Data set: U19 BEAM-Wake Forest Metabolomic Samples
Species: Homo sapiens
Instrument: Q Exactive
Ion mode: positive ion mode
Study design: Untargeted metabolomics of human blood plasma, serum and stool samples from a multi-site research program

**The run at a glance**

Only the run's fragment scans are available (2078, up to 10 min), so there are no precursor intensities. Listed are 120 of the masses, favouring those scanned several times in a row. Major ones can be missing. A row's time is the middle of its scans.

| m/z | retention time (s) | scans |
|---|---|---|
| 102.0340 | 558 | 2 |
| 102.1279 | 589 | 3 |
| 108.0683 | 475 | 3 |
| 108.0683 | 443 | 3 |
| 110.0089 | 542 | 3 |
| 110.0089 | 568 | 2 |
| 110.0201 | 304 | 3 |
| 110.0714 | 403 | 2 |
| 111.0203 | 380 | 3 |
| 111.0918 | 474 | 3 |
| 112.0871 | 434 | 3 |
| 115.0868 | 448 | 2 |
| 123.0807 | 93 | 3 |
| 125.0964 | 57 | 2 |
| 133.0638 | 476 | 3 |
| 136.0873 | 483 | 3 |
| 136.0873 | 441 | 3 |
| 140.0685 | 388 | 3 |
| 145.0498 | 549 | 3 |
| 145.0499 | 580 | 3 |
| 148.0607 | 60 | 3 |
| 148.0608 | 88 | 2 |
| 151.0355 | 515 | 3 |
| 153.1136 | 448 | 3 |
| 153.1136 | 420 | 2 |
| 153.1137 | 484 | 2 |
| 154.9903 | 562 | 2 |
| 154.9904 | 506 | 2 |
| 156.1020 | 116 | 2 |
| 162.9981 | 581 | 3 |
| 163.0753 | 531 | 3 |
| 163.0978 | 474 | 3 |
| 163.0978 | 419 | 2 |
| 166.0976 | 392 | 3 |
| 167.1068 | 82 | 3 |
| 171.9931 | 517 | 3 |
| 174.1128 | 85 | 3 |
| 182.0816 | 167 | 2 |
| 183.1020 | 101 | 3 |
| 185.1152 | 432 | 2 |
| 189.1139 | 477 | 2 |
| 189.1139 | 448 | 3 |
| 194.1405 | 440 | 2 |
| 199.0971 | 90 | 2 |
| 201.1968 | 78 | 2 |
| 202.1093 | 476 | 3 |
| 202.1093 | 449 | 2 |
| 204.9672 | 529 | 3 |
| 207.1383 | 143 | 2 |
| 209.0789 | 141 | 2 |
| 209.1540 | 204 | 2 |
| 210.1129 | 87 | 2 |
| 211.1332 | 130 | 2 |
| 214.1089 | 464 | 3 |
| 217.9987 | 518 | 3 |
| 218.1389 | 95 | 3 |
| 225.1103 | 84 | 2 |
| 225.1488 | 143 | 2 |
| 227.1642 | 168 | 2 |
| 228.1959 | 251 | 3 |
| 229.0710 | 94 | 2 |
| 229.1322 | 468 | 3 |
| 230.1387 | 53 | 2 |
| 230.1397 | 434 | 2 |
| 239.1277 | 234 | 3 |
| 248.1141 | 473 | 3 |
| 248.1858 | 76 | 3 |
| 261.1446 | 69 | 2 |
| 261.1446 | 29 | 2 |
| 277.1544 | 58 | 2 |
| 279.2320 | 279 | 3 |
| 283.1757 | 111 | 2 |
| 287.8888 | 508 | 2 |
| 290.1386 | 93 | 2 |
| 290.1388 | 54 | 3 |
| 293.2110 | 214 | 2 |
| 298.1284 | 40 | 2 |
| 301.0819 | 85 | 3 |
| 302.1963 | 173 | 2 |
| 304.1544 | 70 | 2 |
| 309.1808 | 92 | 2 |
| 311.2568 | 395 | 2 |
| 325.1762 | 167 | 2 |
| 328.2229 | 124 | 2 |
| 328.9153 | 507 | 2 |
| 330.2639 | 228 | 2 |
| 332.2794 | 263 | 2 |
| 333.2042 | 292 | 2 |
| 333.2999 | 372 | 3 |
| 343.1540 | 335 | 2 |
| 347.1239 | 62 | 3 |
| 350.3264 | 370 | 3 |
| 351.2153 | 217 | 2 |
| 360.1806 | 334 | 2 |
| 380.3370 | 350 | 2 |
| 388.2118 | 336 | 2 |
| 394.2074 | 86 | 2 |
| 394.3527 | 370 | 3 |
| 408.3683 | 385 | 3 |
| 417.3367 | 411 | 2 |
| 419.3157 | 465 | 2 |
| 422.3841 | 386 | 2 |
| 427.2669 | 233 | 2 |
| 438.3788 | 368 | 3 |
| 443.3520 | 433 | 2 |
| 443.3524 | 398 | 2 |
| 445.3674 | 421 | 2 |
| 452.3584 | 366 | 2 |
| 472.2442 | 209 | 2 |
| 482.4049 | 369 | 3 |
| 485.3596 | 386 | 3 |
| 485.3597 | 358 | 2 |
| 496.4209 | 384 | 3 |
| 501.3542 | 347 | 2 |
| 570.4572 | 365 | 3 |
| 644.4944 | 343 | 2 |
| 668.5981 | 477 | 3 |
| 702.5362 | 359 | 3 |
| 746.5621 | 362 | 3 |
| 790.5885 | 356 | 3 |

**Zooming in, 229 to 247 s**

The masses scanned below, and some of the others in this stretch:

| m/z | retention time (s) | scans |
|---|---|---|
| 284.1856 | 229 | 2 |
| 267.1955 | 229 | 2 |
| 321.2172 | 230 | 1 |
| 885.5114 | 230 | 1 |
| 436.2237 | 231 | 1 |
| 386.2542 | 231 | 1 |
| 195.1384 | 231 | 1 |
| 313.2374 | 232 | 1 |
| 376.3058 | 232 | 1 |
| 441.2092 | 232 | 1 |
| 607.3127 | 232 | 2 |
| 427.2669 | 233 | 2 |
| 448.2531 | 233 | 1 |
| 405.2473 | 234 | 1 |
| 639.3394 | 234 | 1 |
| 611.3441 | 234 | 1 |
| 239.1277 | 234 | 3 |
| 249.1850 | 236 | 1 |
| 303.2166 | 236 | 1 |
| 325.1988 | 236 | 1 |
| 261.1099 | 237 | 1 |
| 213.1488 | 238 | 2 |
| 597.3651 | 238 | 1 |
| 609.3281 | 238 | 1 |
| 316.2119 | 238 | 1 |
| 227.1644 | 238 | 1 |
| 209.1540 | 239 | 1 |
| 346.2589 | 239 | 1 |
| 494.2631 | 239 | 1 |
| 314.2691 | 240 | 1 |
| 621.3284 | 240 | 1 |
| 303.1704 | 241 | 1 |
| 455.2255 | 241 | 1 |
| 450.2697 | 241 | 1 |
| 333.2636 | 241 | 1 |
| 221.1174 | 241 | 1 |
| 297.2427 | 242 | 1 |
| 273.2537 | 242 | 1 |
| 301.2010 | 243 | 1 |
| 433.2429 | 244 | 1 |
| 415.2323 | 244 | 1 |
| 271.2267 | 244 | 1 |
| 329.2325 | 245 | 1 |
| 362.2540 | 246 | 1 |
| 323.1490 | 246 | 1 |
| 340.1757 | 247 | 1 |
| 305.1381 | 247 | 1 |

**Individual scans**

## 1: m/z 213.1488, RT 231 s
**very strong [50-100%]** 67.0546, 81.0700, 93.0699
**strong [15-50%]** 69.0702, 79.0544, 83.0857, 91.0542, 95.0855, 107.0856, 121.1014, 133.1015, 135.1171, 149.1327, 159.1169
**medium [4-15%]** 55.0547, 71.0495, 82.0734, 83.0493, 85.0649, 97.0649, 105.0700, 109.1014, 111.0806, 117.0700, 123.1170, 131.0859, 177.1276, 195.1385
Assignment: The ion is C12H21O3+. Confidence 1.00.
Peaks: 55.0547 C4H7+ (loss of C8H14O3) | 67.0546 C5H7+ (loss of C7H14O3) | 69.0702 C5H9+ (loss of C7H12O3) | 71.0495 C4H7O+ (loss of C8H14O2) | 79.0544 C6H7+ (loss of C6H14O3) | 81.0700 C6H9+ (loss of C6H12O3) | 83.0493 C5H7O+ (loss of C7H14O2) | 83.0857 C6H11+ (loss of C6H10O3) | 85.0649 C5H9O+ (loss of C7H12O2) | 91.0542 C7H7+ | 93.0699 C7H9+ (loss of C5H12O3) | 95.0855 C7H11+ (loss of C5H10O3) | 97.0649 C6H9O+ (loss of C6H12O2) | 105.0700 C8H9+ | 107.0856 C8H11+ (loss of C4H10O3) | 109.1014 C8H13+ (loss of C4H8O3) | 111.0806 C7H11O+ (loss of C5H10O2) | 117.0700 C9H9+ | 121.1014 C9H13+ (loss of C3H8O3) | 123.1170 C9H15+ (loss of C3H6O3) | 131.0859 C10H11+ | 133.1015 C10H13+ | 135.1171 C10H15+ (loss of C2H6O3) | 149.1327 C11H17+ (loss of CH2O2 + H2O) | 159.1169 C12H15+ (loss of 3 H2O) | 177.1276 C12H17O+ (loss of 2 H2O) | 195.1385 C12H19O2+ (loss of H2O)

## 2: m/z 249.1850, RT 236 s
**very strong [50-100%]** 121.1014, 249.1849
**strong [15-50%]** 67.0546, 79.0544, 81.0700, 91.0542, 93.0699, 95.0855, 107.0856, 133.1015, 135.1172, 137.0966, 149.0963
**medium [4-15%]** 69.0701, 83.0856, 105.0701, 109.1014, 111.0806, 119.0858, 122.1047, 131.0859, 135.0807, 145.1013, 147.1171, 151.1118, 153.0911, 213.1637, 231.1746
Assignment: The ion is C16H25O2+. Confidence 1.00.
Peaks: 67.0546 C5H7+ (loss of C11H18O2) | 69.0701 C5H9+ (loss of C11H16O2) | 79.0544 C6H7+ (loss of C10H18O2) | 81.0700 C6H9+ (loss of C10H16O2) | 83.0856 C6H11+ (loss of C10H14O2) | 91.0542 C7H7+ (loss of C9H18O2) | 93.0699 C7H9+ (loss of C9H16O2) | 95.0855 C7H11+ (loss of C9H14O2) | 105.0701 C8H9+ (loss of C8H16O2) | 107.0856 C8H11+ (loss of C8H14O2) | 109.1014 C8H13+ (loss of C8H12O2) | 111.0806 C7H11O+ (loss of C9H14O) | 119.0858 C9H11+ (loss of C7H14O2) | 121.1014 C9H13+ (loss of C7H12O2) | 131.0859 C10H11+ (loss of C6H14O2) | 133.1015 C10H13+ (loss of C6H12O2) | 135.0807 C9H11O+ (loss of C7H14O) | 135.1172 C10H15+ (loss of C6H10O2) | 137.0966 C9H13O+ (loss of C7H12O) | 145.1013 C11H13+ (loss of C5H12O2) | 147.1171 C11H15+ (loss of C5H10O2) | 149.0963 C10H13O+ (loss of C6H12O) | 151.1118 C10H15O+ (loss of C6H10O) | 153.0911 C9H13O2+ (loss of C7H12) | 213.1637 C16H21+ (loss of 2 H2O) | 231.1746 C16H23O+ (loss of H2O) | 249.1849 C16H25O2+ (precursor)

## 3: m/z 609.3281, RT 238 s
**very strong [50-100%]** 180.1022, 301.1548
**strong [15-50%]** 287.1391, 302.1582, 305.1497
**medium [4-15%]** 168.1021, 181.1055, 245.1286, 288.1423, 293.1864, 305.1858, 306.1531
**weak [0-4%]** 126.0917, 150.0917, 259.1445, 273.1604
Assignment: The ion is C33H45N4O7+. Confidence 0.97.
Peaks: 168.1021 C9H14NO2+ | 180.1022 C10H14NO2+ | 245.1286 C14H17N2O2+ | 287.1391 C16H19N2O3+ | 293.1864 C16H25N2O3+ | 301.1548 C17H21N2O3+ | 305.1497 C16H21N2O4+ | 305.1858 C17H25N2O3+

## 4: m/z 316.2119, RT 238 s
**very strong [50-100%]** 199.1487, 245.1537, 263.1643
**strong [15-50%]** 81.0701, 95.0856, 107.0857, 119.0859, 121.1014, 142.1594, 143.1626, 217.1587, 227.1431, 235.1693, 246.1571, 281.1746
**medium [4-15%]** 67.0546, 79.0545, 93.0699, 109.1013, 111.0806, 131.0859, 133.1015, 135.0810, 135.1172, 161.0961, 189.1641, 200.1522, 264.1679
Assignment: The ion is C16H30NO5+. Confidence 1.00.
Peaks: 67.0546 C5H7+ | 79.0545 C6H7+ | 81.0701 C6H9+ | 93.0699 C7H9+ | 95.0856 C7H11+ | 107.0857 C8H11+ | 109.1013 C8H13+ | 111.0806 C7H11O+ | 119.0859 C9H11+ | 121.1014 C9H13+ (loss of C7H17NO5) | 131.0859 C10H11+ | 133.1015 C10H13+ | 135.0810 C9H11O+ | 135.1172 C10H15+ (loss of C6H15NO5) | 161.0961 C11H13O+ | 189.1641 C14H21+ | 199.1487 C15H19+ | 217.1587 C15H21O+ | 227.1431 C16H19O+ | 235.1693 C15H23O2+ | 245.1537 C16H21O2+ | 263.1643 C16H23O3+ (loss of 2 H2O + NH3) | 281.1746 C16H25O4+ (loss of H2O + NH3)

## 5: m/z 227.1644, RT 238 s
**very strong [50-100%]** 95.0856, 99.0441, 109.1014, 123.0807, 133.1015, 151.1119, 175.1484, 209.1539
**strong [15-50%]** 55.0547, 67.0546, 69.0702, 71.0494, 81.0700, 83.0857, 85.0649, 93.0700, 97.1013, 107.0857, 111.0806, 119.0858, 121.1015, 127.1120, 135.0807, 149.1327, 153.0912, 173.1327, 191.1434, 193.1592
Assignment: Level 3: related to the [M+H]+ ion of Walleminone, C=C1CC(O)C(O)C(C)C(=O)CC2C1CC2(C)C, with -C2H2 (-26.0157 Da). (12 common, 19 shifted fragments) Ion C13H23O3+, neutral C13H22O3. Treat the relationship as a lead only.
Peaks: 55.0547 C4H7+ (loss of C9H16O3) | 67.0546 C5H7+ (loss of C8H16O3) | 69.0702 C5H9+ (loss of C8H14O3) | 71.0494 C4H7O+ (loss of C9H16O2) | 81.0700 C6H9+ (loss of C7H14O3) | 83.0857 C6H11+ (loss of C7H12O3) | 85.0649 C5H9O+ (loss of C8H14O2) | 93.0700 C7H9+ (loss of C6H14O3) | 95.0856 C7H11+ (loss of C6H12O3) | 97.1013 C7H13+ (loss of C6H10O3) | 99.0441 C5H7O2+ (loss of C8H16O) | 107.0857 C8H11+ (loss of C5H12O3) | 109.1014 C8H13+ (loss of C5H10O3) | 111.0806 C7H11O+ (loss of C6H12O2) | 119.0858 C9H11+ | 121.1015 C9H13+ (loss of C4H10O3) | 123.0807 C8H11O+ (loss of C5H12O2) | 133.1015 C10H13+ | 149.1327 C11H17+ (loss of C2H6O3) | 151.1119 C10H15O+ (loss of C3H8O2) | 153.0912 C9H13O2+ (loss of C4H10O) | 191.1434 C13H19O+ (loss of 2 H2O) | 209.1539 C13H21O2+ (loss of H2O)

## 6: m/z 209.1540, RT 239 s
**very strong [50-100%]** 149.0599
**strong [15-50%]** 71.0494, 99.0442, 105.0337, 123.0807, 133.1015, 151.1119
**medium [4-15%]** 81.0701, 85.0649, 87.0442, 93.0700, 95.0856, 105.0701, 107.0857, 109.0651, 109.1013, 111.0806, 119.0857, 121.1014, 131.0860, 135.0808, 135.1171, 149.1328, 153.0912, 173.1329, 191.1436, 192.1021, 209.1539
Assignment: Comes out with scan 5, and the two masses fit one molecule, C13H22O3, as [M+H]+ there and [M+H-H2O]+ here. So this ion is probably C13H21O2+.
Peaks: 71.0494 C4H7O+ (loss of C9H14O) | 81.0701 C6H9+ (loss of C7H12O2) | 85.0649 C5H9O+ (loss of C8H12O) | 87.0442 C4H7O2+ (loss of C9H14) | 93.0700 C7H9+ (loss of C6H12O2) | 95.0856 C7H11+ (loss of C6H10O2) | 99.0442 C5H7O2+ (loss of C8H14) | 105.0337 C7H5O+ | 105.0701 C8H9+ (loss of C5H12O2) | 107.0857 C8H11+ (loss of C5H10O2) | 109.0651 C7H9O+ (loss of C6H12O) | 109.1013 C8H13+ (loss of C5H8O2) | 111.0806 C7H11O+ (loss of C6H10O) | 119.0857 C9H11+ (loss of C4H10O2) | 121.1014 C9H13+ (loss of C4H8O2) | 123.0807 C8H11O+ (loss of C5H10O) | 131.0860 C10H11+ | 133.1015 C10H13+ (loss of C3H8O2) | 135.0808 C9H11O+ (loss of C4H10O) | 135.1171 C10H15+ (loss of C3H6O2) | 149.1328 C11H17+ (loss of C2H4O2) | 151.1119 C10H15O+ (loss of C3H6O) | 153.0912 C9H13O2+ (loss of C4H8) | 173.1329 C13H17+ (loss of 2 H2O) | 191.1436 C13H19O+ (loss of H2O) | 209.1539 C13H21O2+ (precursor)
Possible structures for C13H20O2 [M+H]+ (probability): CC(=O)C=CC12OC1(C)CCCC2(C)C 0.13 | CC1=CC(=O)CC(C)(C)C1C=CC(C)O 0.06 | not listed 0.81

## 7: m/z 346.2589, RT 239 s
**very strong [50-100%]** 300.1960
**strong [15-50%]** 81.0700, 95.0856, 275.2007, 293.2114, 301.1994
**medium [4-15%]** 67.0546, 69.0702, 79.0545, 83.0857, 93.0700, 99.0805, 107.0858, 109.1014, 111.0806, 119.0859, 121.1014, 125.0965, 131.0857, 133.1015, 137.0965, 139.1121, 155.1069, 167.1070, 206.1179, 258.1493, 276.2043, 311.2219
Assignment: Likely formula C18H32O5 ([M+NH4]+, ion C18H36NO5+).

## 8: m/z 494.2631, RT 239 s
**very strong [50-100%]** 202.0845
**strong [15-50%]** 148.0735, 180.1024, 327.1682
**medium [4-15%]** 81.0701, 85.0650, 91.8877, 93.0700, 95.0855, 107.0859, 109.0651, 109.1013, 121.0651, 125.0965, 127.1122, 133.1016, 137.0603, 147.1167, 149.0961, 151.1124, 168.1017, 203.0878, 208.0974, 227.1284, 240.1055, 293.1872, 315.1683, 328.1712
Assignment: Low-mass fragments fit 151.1124 C10H15O+, 149.0961 C10H13O+, 147.1167 C11H15+, 137.0603 C8H9O2+, 133.1016 C10H13+, 127.1122 C8H15O+, 125.0965 C8H13O+, 121.0651 C8H9O+, 109.1013 C8H13+, 109.0651 C7H9O+, 107.0859 C8H11+, 95.0855 C7H11+, 93.0700 C7H9+, 85.0650 C5H9O+, 81.0701 C6H9+.

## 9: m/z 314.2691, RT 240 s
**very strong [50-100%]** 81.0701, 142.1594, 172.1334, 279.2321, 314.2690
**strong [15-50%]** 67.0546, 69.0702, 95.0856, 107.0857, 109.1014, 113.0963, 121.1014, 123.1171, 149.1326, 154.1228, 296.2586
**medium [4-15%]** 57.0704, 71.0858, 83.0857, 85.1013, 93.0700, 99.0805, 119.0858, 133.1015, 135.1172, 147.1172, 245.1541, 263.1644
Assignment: The ion is C18H36NO3+. Confidence 1.00.
Peaks: 57.0704 C4H9+ | 67.0546 C5H7+ | 69.0702 C5H9+ | 71.0858 C5H11+ | 81.0701 C6H9+ | 83.0857 C6H11+ | 85.1013 C6H13+ | 93.0700 C7H9+ | 95.0856 C7H11+ | 99.0805 C6H11O+ | 107.0857 C8H11+ | 109.1014 C8H13+ | 113.0963 C7H13O+ | 119.0858 C9H11+ | 121.1014 C9H13+ | 123.1171 C9H15+ (loss of C9H21NO3) | 133.1015 C10H13+ | 135.1172 C10H15+ | 142.1594 C9H20N+ (loss of C9H16O3) | 147.1172 C11H15+ | 149.1326 C11H17+ | 154.1228 C9H16NO+ (loss of C9H20O2) | 172.1334 C9H18NO2+ (loss of C9H18O) | 279.2321 C18H31O2+ (loss of H2O + NH3) | 296.2586 C18H34NO2+ (loss of H2O) | 314.2690 C18H36NO3+ (precursor)

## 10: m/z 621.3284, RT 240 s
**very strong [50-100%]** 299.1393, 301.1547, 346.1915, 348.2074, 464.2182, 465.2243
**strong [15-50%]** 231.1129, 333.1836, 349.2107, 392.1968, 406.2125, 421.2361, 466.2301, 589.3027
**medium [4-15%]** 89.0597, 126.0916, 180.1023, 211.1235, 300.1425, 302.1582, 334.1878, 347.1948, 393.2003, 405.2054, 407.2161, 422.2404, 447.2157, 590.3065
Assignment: Likely formula C34H44N4O7 ([M+H]+, ion C34H45N4O7+). Confidence 0.75.
Peaks: 126.0916 C7H12NO+ | 180.1023 C10H14NO2+ | 211.1235 C14H15N2+ | 231.1129 C13H15N2O2+ | 299.1393 C17H19N2O3+ | 301.1547 C17H21N2O3+ | 333.1836 C21H23N3O+• | 346.1915 C22H24N3O+ | 348.2074 C22H26N3O+ | 392.1968 C23H26N3O3+ | 406.2125 C24H28N3O3+ | 421.2361 C25H31N3O3+• | 464.2182 C26H30N3O5+ (loss of C8H15NO2) | 589.3027 C33H41N4O6+ (loss of CH4O)

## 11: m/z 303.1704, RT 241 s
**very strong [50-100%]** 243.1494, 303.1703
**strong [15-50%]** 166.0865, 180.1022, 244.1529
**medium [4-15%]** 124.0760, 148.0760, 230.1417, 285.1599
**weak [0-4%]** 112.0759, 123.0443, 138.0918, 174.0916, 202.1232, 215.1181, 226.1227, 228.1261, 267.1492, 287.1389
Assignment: The ion is C17H23N2O3+. Confidence 0.99. Class: Tetrapyrroles and derivatives.
Peaks: 124.0760 C7H10NO+ (loss of C10H13NO2) | 148.0760 C9H10NO+ (loss of C8H13NO2) | 166.0865 C9H12NO2+ (loss of C8H11NO) | 180.1022 C10H14NO2+ (loss of C7H9NO) | 243.1494 C15H19N2O+ (loss of C2H4O2) | 285.1599 C17H21N2O2+ (loss of H2O) | 303.1703 C17H23N2O3+ (precursor)

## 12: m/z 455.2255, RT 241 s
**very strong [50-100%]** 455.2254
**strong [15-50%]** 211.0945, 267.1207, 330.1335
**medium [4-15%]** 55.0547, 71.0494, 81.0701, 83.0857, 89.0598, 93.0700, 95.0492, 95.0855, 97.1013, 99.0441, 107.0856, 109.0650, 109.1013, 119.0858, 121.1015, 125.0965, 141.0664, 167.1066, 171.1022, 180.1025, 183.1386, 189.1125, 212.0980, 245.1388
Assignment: Ion formula probably C21H36NaO9+.
Peaks: 55.0547 C4H7+ | 71.0494 C4H7O+ | 81.0701 C6H9+ | 83.0857 C6H11+ | 89.0598 C4H9O2+ | 93.0700 C7H9+ | 95.0492 C6H7O+ | 95.0855 C7H11+ | 97.1013 C7H13+ | 99.0441 C5H7O2+ | 107.0856 C8H11+ | 109.0650 C7H9O+ | 109.1013 C8H13+ | 119.0858 C9H11+ | 121.1015 C9H13+ | 125.0965 C8H13O+ | 167.1066 C10H15O2+ | 171.1022 C9H15O3+ | 183.1386 C11H19O2+ | 189.1125 C9H17O4+ | 211.0945 C9H16NaO4+ | 245.1388 C12H21O5+ | 267.1207 C12H20NaO5+ (loss of C9H16O4) | 455.2254 C21H36NaO9+ (precursor)

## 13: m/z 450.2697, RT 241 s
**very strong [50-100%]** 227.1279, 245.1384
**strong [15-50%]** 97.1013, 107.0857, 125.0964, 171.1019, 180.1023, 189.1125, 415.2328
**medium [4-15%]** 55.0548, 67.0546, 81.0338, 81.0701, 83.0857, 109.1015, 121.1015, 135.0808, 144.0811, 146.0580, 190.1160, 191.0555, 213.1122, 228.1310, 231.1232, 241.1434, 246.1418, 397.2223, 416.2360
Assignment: The ion is C21H40NO9+. Confidence 1.00. Class: Glycerolipids.
Peaks: 55.0548 C4H7+ | 67.0546 C5H7+ | 81.0338 C5H5O+ | 81.0701 C6H9+ | 83.0857 C6H11+ | 97.1013 C7H13+ | 107.0857 C8H11+ | 109.1015 C8H13+ | 121.1015 C9H13+ | 125.0964 C8H13O+ | 135.0808 C9H11O+ | 171.1019 C9H15O3+ | 180.1023 C10H14NO2+ | 189.1125 C9H17O4+ | 191.0555 C7H11O6+ | 213.1122 C11H17O4+ | 227.1279 C12H19O4+ | 231.1232 C11H19O5+ | 241.1434 C13H21O4+ | 245.1384 C12H21O5+ | 397.2223 C21H33O7+ (loss of 2 H2O + NH3) | 415.2328 C21H35O8+ (loss of H2O + NH3)

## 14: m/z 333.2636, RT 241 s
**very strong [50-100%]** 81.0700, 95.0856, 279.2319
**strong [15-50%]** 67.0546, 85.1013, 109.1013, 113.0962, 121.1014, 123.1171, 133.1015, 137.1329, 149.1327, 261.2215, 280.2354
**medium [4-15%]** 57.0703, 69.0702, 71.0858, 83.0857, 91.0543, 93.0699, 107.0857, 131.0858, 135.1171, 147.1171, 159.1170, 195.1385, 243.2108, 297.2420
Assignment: Likely formula C18H36O5 ([M+H]+, ion C18H37O5+). Confidence 0.98.
Peaks: 57.0703 C4H9+ | 67.0546 C5H7+ | 69.0702 C5H9+ | 71.0858 C5H11+ | 81.0700 C6H9+ | 83.0857 C6H11+ | 85.1013 C6H13+ | 91.0543 C7H7+ | 93.0699 C7H9+ | 95.0856 C7H11+ | 107.0857 C8H11+ | 109.1013 C8H13+ | 113.0962 C7H13O+ | 121.1014 C9H13+ | 123.1171 C9H15+ | 131.0858 C10H11+ | 133.1015 C10H13+ | 135.1171 C10H15+ | 137.1329 C10H17+ | 147.1171 C11H15+ | 149.1327 C11H17+ | 159.1170 C12H15+ | 243.2108 C18H27+ | 261.2215 C18H29O+ | 279.2319 C18H31O2+ (loss of 3 H2O) | 297.2420 C18H33O3+ (loss of 2 H2O)
Possible structures for C18H36O5 [M+H]+ (probability): CCCCCC(O)C(O)CC(O)CCCCCCCCC(=O)O (in silico) 0.05 | 9,10,13-trihydroxystearic acid, CCCCCC(O)CCC(O)C(O)CCCCCCCC(=O)O 0.04 | 9,12,13-trihydroxyoctadecanoic acid, CCCCCC(O)C(O)CCC(O)CCCCCCCC(=O)O (in silico) 0.03 | not listed 0.88

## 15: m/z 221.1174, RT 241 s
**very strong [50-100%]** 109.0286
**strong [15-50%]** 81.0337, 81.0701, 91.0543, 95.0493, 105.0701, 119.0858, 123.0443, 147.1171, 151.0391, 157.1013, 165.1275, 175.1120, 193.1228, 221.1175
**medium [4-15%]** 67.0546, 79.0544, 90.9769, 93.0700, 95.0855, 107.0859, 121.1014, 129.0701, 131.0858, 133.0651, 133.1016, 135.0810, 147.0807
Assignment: The ion is C13H17O3+. Confidence 1.00.
Peaks: 67.0546 C5H7+ (loss of C8H10O3) | 79.0544 C6H7+ (loss of C7H10O3) | 81.0337 C5H5O+ (loss of C8H12O2) | 81.0701 C6H9+ (loss of C7H8O3) | 91.0543 C7H7+ (loss of C6H10O3) | 93.0700 C7H9+ (loss of C6H8O3) | 95.0493 C6H7O+ (loss of C7H10O2) | 95.0855 C7H11+ (loss of C6H6O3) | 105.0701 C8H9+ (loss of C5H8O3) | 107.0859 C8H11+ (loss of C5H6O3) | 109.0286 C6H5O2+ (loss of C7H12O) | 119.0858 C9H11+ (loss of C4H6O3) | 121.1014 C9H13+ (loss of C4H4O3) | 123.0443 C7H7O2+ (loss of C6H10O) | 129.0701 C10H9+ (loss of C3H8O3) | 131.0858 C10H11+ (loss of C3H6O3) | 133.0651 C9H9O+ (loss of C4H8O2) | 133.1016 C10H13+ (loss of C3H4O3) | 135.0810 C9H11O+ (loss of C4H6O2) | 147.0807 C10H11O+ (loss of C3H6O2) | 147.1171 C11H15+ (loss of C2H2O3) | 151.0391 C8H7O3+ (loss of C5H10) | 157.1013 C12H13+ (loss of CH2O2 + H2O) | 165.1275 C11H17O+ (loss of C2O2) | 175.1120 C12H15O+ (loss of CH2O2) | 193.1228 C12H17O2+ (loss of CO) | 221.1175 C13H17O3+ (precursor)
Possible structures for C13H18O4 [M+H-H2O]+ (probability): 8-(5-formylfuran-2-yl)octanoic acid, O=Cc1ccc(CCCCCCCC(=O)O)o1 0.37 | not listed 0.63

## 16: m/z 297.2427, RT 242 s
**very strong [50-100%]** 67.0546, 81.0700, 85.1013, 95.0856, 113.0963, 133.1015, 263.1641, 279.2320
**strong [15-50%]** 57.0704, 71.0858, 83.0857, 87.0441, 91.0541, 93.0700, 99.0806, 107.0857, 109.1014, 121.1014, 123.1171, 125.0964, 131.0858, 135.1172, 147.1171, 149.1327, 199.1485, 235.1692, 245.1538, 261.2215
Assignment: Appears at about the same time as scan 14, and together they fit one molecule, C18H36O5, as [M+H]+ there and [M+H-2H2O]+ here. The ion is then C18H33O3+.
Peaks: 57.0704 C4H9+ | 67.0546 C5H7+ | 71.0858 C5H11+ | 81.0700 C6H9+ | 83.0857 C6H11+ | 85.1013 C6H13+ | 87.0441 C4H7O2+ | 91.0541 C7H7+ | 93.0700 C7H9+ | 95.0856 C7H11+ | 99.0806 C6H11O+ (loss of C12H22O2) | 107.0857 C8H11+ (loss of C10H22O3) | 109.1014 C8H13+ (loss of C10H20O3) | 113.0963 C7H13O+ (loss of C11H20O2) | 121.1014 C9H13+ (loss of C9H20O3) | 123.1171 C9H15+ (loss of C9H18O3) | 125.0964 C8H13O+ (loss of C10H20O2) | 131.0858 C10H11+ | 133.1015 C10H13+ | 135.1172 C10H15+ (loss of C8H18O3) | 147.1171 C11H15+ | 149.1327 C11H17+ (loss of C7H16O3) | 199.1485 C15H19+ | 235.1692 C15H23O2+ | 261.2215 C18H29O+ (loss of 2 H2O) | 279.2320 C18H31O2+ (loss of H2O)

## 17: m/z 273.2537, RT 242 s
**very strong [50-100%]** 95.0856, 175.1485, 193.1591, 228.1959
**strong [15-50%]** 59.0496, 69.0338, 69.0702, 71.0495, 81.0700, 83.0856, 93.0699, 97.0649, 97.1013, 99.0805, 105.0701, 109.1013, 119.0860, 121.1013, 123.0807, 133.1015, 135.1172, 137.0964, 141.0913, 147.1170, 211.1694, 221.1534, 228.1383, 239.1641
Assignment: Losses from the precursor: C2H7N to 228.1959. Low-mass fragments fit 109.1013 C8H13+, 99.0805 C6H11O+, 97.1013 C7H13+, 95.0856 C7H11+, 83.0856 C6H11+, 81.0700 C6H9+, 71.0495 C4H7O+, 69.0702 C5H9+, 69.0338 C4H5O+, 59.0496 C3H7O+. Candidate ion formulas, none certain: C15H33N2O2+, score 0.33.

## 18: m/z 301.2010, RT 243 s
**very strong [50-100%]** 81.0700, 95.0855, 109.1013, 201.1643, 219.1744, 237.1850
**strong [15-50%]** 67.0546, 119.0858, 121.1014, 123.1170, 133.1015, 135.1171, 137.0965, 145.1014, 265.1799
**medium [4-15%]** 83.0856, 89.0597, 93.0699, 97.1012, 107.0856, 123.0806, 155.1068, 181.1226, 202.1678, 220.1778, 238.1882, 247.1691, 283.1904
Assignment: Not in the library, but it fragments like a known compound (O=C(O)CCCCCCCCCCC(=O)CCCCC(=O)O) offset by -14.0157 = -CH2. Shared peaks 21, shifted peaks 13. Ion C16H29O5+, neutral C16H28O5. Reads as one CH2 fewer (demethylated form or lower homolog). Treat the relationship as a lead only.
Peaks: 67.0546 C5H7+ | 81.0700 C6H9+ | 83.0856 C6H11+ | 93.0699 C7H9+ | 95.0855 C7H11+ | 97.1012 C7H13+ | 107.0856 C8H11+ (loss of C8H18O5) | 109.1013 C8H13+ (loss of C8H16O5) | 119.0858 C9H11+ | 121.1014 C9H13+ (loss of C7H16O5) | 123.0806 C8H11O+ (loss of C8H18O4) | 123.1170 C9H15+ (loss of C7H14O5) | 133.1015 C10H13+ | 135.1171 C10H15+ (loss of C6H14O5) | 137.0965 C9H13O+ (loss of C7H16O4) | 145.1014 C11H13+ | 155.1068 C9H15O2+ (loss of C7H14O3) | 181.1226 C11H17O2+ (loss of C5H12O3) | 201.1643 C15H21+ | 219.1744 C15H23O+ | 237.1850 C15H25O2+ (loss of CH2O2 + H2O) | 247.1691 C16H23O2+ (loss of 3 H2O) | 265.1799 C16H25O3+ (loss of 2 H2O) | 283.1904 C16H27O4+ (loss of H2O)

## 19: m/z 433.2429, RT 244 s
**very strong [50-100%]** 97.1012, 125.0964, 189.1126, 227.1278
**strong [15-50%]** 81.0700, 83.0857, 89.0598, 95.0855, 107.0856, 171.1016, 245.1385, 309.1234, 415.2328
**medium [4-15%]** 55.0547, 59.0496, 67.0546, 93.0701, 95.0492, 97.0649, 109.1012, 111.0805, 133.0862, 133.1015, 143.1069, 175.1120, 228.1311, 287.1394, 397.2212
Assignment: Ion formula probably C21H37O9+.
Peaks: 55.0547 C4H7+ | 59.0496 C3H7O+ | 67.0546 C5H7+ | 81.0700 C6H9+ | 83.0857 C6H11+ | 89.0598 C4H9O2+ | 93.0701 C7H9+ | 95.0492 C6H7O+ | 95.0855 C7H11+ | 97.0649 C6H9O+ | 97.1012 C7H13+ | 107.0856 C8H11+ | 109.1012 C8H13+ | 111.0805 C7H11O+ | 125.0964 C8H13O+ | 133.0862 C6H13O3+ | 133.1015 C10H13+ | 143.1069 C8H15O2+ | 171.1016 C9H15O3+ | 175.1120 C12H15O+ | 189.1126 C9H17O4+ | 227.1278 C12H19O4+ | 245.1385 C12H21O5+ (loss of C9H16O4) | 397.2212 C21H33O7+ (loss of 2 H2O) | 415.2328 C21H35O8+ (loss of H2O)

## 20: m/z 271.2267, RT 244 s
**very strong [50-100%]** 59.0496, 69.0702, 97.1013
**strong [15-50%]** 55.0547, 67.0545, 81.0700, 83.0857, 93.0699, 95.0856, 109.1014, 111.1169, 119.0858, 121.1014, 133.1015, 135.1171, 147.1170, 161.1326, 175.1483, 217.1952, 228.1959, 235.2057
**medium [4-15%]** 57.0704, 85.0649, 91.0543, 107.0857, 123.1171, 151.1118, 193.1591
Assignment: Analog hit: 12-Hydroxy lauric acid | O=C(O)CCCCCCCCCCCO | [M+H]+ | delta +54.0470 | +C4H6. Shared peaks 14, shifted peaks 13. Formula C16H30O3, [M+H]+. The formula is firmer than the structure.
Peaks: 55.0547 C4H7+ | 57.0704 C4H9+ | 59.0496 C3H7O+ | 67.0545 C5H7+ | 69.0702 C5H9+ | 81.0700 C6H9+ (loss of C10H22O3) | 83.0857 C6H11+ (loss of C10H20O3) | 85.0649 C5H9O+ (loss of C11H22O2) | 93.0699 C7H9+ | 95.0856 C7H11+ (loss of C9H20O3) | 97.1013 C7H13+ (loss of C9H18O3) | 107.0857 C8H11+ | 109.1014 C8H13+ (loss of C8H18O3) | 111.1169 C8H15+ (loss of C8H16O3) | 121.1014 C9H13+ | 123.1171 C9H15+ (loss of C7H16O3) | 133.1015 C10H13+ | 135.1171 C10H15+ | 147.1170 C11H15+ | 175.1483 C13H19+ | 193.1591 C13H21O+ | 217.1952 C16H25+ (loss of 3 H2O) | 235.2057 C16H27O+ (loss of 2 H2O)

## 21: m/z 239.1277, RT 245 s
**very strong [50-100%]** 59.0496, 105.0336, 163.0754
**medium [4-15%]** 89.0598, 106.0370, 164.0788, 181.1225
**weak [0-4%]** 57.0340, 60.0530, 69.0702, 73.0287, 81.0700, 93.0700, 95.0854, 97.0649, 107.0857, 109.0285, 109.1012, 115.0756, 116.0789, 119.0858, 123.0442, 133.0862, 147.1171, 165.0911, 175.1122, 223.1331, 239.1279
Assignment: Likely formula C13H18O4 ([M+H]+, ion C13H19O4+). Confidence 0.97. Class: Benzene and substituted derivatives.
Peaks: 59.0496 C3H7O+ (loss of C10H12O3) | 89.0598 C4H9O2+ (loss of C9H10O2) | 105.0336 C7H5O+ (loss of C6H14O3) | 163.0754 C10H11O2+ (loss of C3H8O2) | 181.1225 C11H17O2+ (loss of C2H2O2) | 239.1279 C13H19O4+ (precursor)
Possible structures for C13H18O4 [M+H]+ (probability): 1-(2-hydroxypropoxy)propan-2-yl benzoate, CC(O)COCC(C)OC(=O)c1ccccc1 0.10 | not listed 0.90

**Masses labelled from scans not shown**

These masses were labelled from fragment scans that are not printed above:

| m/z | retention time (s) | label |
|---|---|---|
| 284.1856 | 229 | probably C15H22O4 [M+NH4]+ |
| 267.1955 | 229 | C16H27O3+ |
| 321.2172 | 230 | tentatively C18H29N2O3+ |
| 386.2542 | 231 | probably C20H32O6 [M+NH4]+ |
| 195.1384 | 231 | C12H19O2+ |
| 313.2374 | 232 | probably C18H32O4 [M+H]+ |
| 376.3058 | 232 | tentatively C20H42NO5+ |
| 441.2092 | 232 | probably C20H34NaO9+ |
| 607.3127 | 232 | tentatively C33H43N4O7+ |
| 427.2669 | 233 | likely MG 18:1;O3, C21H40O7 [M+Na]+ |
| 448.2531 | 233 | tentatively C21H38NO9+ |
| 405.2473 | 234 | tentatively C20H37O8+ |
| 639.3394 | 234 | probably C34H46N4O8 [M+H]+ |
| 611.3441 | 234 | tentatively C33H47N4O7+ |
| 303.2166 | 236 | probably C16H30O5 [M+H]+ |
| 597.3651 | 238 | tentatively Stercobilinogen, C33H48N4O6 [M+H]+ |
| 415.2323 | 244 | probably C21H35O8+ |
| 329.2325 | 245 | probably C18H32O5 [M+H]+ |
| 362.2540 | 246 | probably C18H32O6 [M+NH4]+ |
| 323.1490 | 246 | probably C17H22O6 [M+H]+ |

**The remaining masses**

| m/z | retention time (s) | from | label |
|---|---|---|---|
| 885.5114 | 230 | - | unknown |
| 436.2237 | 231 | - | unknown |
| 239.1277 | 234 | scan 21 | probably C13H18O4 [M+H]+ |
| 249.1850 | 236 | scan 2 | C16H25O2+ |
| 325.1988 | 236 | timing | probably [M+Na]+ of the molecule that gives 303.2166 (C16H30O5) |
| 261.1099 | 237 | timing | probably [M+Na]+ of the molecule that gives 239.1277 (C13H18O4) |
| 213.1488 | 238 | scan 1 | C12H21O3+ |
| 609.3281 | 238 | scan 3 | C33H45N4O7+ |
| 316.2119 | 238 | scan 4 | C16H30NO5+ |
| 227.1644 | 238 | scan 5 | probably C13H22O3 [M+H]+ |
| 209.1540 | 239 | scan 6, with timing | probably [M+H-H2O]+ of the molecule that gives 227.1644 (C13H22O3) |
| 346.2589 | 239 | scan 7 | probably C18H32O5 [M+NH4]+ |
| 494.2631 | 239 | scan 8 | unknown |
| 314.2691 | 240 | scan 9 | C18H36NO3+ |
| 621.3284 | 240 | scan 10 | probably C34H44N4O7 [M+H]+ |
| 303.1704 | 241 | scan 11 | C17H23N2O3+ |
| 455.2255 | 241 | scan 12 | tentatively C21H36NaO9+ |
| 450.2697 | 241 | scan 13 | C21H40NO9+ |
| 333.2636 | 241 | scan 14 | probably C18H36O5 [M+H]+ |
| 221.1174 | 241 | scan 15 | C13H17O3+ |
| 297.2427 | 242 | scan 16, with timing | probably [M+H-2H2O]+ of the molecule that gives 333.2636 (C18H36O5) |
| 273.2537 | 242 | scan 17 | unknown |
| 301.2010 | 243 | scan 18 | C16H29O5+ |
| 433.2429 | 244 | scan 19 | tentatively C21H37O9+ |
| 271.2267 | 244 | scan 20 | probably C16H30O3 [M+H]+ |
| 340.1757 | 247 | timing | probably [M+NH4]+ of the molecule that gives 323.1490 (C17H22O6) |
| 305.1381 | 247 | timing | probably [M+H-H2O]+ of the molecule that gives 323.1490 (C17H22O6) |

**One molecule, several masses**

- At 234 s, 2 masses probably come from one molecule, C13H18O4: 239.1277 [M+H]+ and 261.1099 [M+Na]+.
- At 236 s, 2 masses probably come from one molecule, C16H30O5: 303.2166 [M+H]+ and 325.1988 [M+Na]+.
- At 238 s, 2 masses probably come from one molecule, C13H22O3: 227.1644 [M+H]+ and 209.1540 [M+H-H2O]+.
- At 241 s, 2 masses probably come from one molecule, C18H36O5: 333.2636 [M+H]+ and 297.2427 [M+H-2H2O]+.
- At 246 s, 3 masses probably come from one molecule, C17H22O6: 323.1490 [M+H]+, 340.1757 [M+NH4]+ and 305.1381 [M+H-H2O]+.